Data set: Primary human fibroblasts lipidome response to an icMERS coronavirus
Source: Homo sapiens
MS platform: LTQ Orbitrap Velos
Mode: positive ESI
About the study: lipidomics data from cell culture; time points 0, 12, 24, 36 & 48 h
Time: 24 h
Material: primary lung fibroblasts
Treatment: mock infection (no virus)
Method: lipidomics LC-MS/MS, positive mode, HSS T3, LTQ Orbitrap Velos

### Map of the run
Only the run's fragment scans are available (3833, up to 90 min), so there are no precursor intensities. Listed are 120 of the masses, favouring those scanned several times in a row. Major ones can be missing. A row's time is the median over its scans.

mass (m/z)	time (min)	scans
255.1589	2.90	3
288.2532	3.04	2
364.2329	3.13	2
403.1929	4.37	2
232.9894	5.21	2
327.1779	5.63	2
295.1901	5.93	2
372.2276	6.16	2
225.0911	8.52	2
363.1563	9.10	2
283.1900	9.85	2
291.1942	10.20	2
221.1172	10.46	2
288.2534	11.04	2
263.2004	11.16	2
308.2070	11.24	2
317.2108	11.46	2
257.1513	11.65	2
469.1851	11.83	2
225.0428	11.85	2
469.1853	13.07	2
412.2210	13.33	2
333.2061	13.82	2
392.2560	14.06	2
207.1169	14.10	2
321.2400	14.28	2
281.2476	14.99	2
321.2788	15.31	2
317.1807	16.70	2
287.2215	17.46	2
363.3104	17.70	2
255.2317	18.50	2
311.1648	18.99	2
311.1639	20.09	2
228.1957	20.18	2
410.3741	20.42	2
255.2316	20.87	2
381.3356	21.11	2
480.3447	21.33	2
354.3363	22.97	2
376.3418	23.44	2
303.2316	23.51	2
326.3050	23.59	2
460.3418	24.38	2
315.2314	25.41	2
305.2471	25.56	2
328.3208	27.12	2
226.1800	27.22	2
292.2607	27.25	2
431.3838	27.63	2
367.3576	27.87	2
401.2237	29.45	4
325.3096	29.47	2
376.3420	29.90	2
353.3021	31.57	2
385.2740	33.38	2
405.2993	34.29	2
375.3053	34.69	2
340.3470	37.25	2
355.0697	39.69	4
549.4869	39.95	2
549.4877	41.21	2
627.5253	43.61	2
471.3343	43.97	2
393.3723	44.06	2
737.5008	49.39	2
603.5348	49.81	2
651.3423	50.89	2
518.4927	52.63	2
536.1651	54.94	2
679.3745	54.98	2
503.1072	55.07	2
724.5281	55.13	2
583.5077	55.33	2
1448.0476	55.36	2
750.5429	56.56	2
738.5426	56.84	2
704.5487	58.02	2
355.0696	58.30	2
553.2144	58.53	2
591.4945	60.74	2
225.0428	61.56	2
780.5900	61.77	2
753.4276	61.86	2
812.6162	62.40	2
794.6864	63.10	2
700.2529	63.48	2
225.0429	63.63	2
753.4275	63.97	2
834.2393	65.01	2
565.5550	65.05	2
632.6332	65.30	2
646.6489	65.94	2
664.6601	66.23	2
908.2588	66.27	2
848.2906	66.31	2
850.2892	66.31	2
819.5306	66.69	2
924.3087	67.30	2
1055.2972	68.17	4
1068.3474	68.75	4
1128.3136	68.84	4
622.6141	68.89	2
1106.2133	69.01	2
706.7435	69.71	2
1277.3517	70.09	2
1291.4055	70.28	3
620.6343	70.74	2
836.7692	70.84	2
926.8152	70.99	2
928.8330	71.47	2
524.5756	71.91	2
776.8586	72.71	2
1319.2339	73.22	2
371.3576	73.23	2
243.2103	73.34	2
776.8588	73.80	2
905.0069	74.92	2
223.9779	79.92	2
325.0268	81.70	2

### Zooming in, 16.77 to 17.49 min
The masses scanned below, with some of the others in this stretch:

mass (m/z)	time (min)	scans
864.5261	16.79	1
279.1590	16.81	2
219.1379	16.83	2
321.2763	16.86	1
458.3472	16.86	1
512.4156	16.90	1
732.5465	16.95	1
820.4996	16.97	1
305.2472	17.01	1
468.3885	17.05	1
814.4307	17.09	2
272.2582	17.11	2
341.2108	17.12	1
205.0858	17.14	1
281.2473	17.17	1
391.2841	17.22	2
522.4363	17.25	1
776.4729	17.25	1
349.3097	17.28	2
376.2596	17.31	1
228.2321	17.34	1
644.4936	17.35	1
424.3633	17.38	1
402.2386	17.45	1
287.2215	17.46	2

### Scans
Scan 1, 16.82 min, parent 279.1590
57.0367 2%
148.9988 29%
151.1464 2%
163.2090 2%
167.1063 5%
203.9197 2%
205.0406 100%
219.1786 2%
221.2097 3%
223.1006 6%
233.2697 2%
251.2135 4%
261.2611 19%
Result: Composition C16H23O4+; not identified further. This scan alone may not settle the call. Some main peaks are unassigned, so the spectrum may be mixed.

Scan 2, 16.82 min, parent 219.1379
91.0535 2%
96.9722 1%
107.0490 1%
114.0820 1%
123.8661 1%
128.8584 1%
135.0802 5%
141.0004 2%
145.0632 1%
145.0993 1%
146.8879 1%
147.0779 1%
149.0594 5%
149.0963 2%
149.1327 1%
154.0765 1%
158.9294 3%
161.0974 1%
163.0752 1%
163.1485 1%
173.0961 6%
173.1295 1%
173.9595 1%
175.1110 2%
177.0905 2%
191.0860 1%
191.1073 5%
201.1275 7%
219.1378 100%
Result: Composition C14H19O2+; not identified further.

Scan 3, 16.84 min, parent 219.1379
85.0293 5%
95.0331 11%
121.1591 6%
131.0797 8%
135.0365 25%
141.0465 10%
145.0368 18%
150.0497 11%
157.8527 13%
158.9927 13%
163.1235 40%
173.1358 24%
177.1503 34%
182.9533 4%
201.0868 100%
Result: Composition C14H19O2+; not identified further. This scan alone may not settle the call. Some main peaks are unassigned, so the spectrum may be mixed.

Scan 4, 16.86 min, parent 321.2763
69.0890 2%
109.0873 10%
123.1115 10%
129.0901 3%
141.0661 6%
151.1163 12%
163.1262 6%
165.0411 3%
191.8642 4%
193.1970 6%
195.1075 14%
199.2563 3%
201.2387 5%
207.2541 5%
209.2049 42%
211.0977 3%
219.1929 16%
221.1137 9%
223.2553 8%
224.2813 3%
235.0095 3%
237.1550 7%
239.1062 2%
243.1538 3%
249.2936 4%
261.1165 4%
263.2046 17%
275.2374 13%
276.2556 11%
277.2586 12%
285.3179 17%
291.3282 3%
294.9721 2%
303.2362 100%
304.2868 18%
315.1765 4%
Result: Neutral losses: CH3NO to 276.2556.

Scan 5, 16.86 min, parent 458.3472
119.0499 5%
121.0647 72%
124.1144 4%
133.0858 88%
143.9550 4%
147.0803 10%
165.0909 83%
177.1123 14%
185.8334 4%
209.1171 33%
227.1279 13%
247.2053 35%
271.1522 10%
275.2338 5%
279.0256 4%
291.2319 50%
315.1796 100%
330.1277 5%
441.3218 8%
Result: Ion C25H48NO6+, likely [M+NH4]+ of C25H44O6; structure open. Likely class: Benzene and substituted derivatives.
Ranked candidates for C25H44O6 [M+NH4]+: 0.43 CCCCCCC(C)(C)c1ccc(OCCOCCOCCOCCOCCO)cc1; 0.11 CCCCCCCCCc1ccc(OCCOCCOCCOCCOCCO)cc1; 0.04 CCCCCC(C)(CC)c1ccc(OCCOCCOCCOCCOCCO)cc1; 0.04 CCC(C)CCC(CC)c1ccc(OCCOCCOCCOCCOCCO)cc1; 0.38 none of these

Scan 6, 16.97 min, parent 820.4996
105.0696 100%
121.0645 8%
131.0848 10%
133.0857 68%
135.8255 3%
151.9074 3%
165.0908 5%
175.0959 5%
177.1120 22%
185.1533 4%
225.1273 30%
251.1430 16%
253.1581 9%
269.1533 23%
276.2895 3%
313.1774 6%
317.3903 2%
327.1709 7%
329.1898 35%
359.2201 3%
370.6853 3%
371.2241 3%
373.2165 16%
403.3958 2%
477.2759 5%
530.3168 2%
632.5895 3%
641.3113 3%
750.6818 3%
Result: By mass alone: 133.0857 C6H13O3+, 131.0848 C10H11+, 121.0645 C8H9O+, 105.0696 C8H9+. Commonly read as 133.0857 (polyethylene glycol unit), though other structures fit.

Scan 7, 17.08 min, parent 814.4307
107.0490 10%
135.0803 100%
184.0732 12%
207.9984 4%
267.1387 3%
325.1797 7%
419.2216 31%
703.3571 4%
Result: Tentatively CC(C)(c1ccc(O)cc1)c1ccc(OCC(O)COc2ccc(C(C)(C)c3ccc(OCC(O)COc4ccc(C(C)(C)c5ccc(O)cc5)cc4)cc3)cc2)cc1 or a related isomer (C51H56O8, [M+NH4]+). Likely class: Benzene and substituted derivatives.
Ranked candidates for C51H56O8 [M+NH4]+: 0.42 CC(C)(c1ccc(O)cc1)c1ccc(OCC(O)COc2ccc(C(C)(C)c3ccc(OCC(O)COc4ccc(C(C)(C)c5ccc(O)cc5)cc4)cc3)cc2)cc1; 0.58 none of these

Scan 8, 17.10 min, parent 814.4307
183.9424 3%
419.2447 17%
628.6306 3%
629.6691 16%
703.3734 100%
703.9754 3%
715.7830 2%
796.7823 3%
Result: Composition C51H60NO8+; not identified further. This scan alone may not settle the call.

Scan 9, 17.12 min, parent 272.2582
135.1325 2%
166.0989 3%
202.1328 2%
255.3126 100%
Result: Composition C16H34NO2+; not identified further. Some main peaks are unassigned, so the spectrum may be mixed.

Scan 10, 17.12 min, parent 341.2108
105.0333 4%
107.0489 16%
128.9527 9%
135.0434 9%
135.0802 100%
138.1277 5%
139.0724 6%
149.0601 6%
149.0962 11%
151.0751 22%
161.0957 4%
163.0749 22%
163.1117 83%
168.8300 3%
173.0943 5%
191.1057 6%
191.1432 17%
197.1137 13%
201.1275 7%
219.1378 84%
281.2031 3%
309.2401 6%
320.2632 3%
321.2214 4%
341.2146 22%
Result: Ion C22H29O3+, likely [M+H]+ of C22H28O3; structure open.

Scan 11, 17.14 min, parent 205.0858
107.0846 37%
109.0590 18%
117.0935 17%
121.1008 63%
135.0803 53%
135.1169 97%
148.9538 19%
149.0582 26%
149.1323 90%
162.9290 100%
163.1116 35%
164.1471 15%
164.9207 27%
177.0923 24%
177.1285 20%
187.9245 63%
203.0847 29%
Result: Tentative composition C12H13O3+. This spectrum alone may not be enough to confirm it.

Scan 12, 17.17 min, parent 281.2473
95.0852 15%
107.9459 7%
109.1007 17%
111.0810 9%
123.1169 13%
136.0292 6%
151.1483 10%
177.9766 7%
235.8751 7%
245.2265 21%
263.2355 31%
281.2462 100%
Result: Neutral losses: 2 H2O to 245.2265. Composition C18H33O2+; not identified further.

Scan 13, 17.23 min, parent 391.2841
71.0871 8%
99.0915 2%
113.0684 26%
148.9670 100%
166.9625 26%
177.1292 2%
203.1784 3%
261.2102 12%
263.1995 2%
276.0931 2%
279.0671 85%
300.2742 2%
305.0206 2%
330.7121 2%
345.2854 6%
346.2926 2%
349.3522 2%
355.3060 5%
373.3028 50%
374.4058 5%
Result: Tentative composition C24H39O4+. Some main peaks are unassigned, so the spectrum may be mixed.

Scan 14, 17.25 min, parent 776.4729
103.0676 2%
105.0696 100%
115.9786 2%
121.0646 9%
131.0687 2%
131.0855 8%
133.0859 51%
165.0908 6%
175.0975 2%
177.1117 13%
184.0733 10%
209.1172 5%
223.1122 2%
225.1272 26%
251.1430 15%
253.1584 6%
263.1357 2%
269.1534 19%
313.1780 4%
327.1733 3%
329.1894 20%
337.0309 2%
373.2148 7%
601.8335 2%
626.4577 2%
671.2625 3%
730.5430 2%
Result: By mass alone: 133.0859 C6H13O3+, 131.0855 C10H11+, 121.0646 C8H9O+, 105.0696 C8H9+. Commonly read as 133.0859 (polyethylene glycol unit), though other structures fit.

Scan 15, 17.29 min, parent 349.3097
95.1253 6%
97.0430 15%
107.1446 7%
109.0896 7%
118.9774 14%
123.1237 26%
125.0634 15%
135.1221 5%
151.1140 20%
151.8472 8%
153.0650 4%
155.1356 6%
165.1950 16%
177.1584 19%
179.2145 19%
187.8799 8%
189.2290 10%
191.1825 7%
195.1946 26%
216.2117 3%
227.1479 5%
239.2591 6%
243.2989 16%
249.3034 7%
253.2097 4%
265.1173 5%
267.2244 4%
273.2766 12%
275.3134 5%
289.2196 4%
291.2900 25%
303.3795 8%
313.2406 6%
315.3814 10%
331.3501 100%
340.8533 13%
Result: Composition C23H41O2+; not identified further. This scan alone may not settle the call. Some main peaks are unassigned, so the spectrum may be mixed.

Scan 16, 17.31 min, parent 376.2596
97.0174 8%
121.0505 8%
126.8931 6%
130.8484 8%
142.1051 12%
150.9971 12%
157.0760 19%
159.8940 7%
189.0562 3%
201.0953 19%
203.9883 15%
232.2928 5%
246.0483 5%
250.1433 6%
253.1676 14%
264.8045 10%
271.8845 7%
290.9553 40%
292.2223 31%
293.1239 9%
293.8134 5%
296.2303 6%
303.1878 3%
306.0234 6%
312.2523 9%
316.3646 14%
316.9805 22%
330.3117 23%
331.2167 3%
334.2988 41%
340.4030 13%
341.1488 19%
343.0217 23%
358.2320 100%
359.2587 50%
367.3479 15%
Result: By mass alone: 157.0760 C10H9N2+, 121.0505 C5H5N4+.

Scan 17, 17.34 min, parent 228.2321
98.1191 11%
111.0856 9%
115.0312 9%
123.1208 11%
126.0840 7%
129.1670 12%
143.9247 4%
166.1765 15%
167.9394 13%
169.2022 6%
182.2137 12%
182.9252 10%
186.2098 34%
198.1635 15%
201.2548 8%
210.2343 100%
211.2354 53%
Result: Tentative composition C14H30NO+. This scan alone may not settle the call. Some main peaks are unassigned, so the spectrum may be mixed.

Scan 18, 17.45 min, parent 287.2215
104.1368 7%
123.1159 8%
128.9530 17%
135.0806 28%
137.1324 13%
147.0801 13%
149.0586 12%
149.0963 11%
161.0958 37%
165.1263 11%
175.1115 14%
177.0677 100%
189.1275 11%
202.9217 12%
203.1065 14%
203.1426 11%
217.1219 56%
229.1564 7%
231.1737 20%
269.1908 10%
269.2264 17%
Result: Tentative composition C16H31O4+. This scan alone may not settle the call.

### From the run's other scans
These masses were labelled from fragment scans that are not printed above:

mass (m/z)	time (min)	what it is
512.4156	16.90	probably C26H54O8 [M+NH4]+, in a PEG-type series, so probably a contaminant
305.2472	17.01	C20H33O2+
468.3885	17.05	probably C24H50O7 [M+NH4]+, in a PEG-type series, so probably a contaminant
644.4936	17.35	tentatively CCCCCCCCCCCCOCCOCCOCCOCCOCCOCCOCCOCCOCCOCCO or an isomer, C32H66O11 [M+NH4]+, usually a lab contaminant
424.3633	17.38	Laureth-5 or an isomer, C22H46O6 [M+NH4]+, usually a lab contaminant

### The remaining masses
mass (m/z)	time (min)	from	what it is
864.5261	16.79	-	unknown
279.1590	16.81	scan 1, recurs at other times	probably C16H23O4+ (the spectrum may be mixed) (perhaps background, or a peak's tail)
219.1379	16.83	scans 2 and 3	C14H19O2+
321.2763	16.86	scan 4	unknown
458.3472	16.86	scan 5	probably C25H44O6 [M+NH4]+
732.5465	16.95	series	likely a PEG-type polymer or detergent, one of a series 44.026 Da apart in neutral mass
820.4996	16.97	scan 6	unknown
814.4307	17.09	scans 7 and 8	tentatively CC(C)(c1ccc(O)cc1)c1ccc(OCC(O)COc2ccc(C(C)(C)c3ccc(OCC(O)COc4ccc(C(C)(C)c5ccc(O)cc5)cc4)cc3)cc2)cc1 or an isomer, C51H56O8 [M+NH4]+, usually a lab contaminant
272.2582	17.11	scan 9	probably C16H34NO2+ (the spectrum may be mixed)
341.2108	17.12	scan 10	probably C22H28O3 [M+H]+
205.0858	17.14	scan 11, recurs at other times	tentatively C12H13O3+ (perhaps background, or a peak's tail)
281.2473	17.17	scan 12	C18H33O2+
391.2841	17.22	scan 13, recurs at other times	tentatively C24H39O4+ (the spectrum may be mixed) (perhaps background, or a peak's tail)
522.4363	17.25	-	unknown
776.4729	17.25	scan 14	unknown
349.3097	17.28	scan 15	probably C23H41O2+ (the spectrum may be mixed)
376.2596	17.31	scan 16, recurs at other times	unknown (perhaps background, or a peak's tail)
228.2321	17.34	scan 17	tentatively C14H30NO+ (the spectrum may be mixed)
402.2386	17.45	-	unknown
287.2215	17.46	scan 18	tentatively C16H31O4+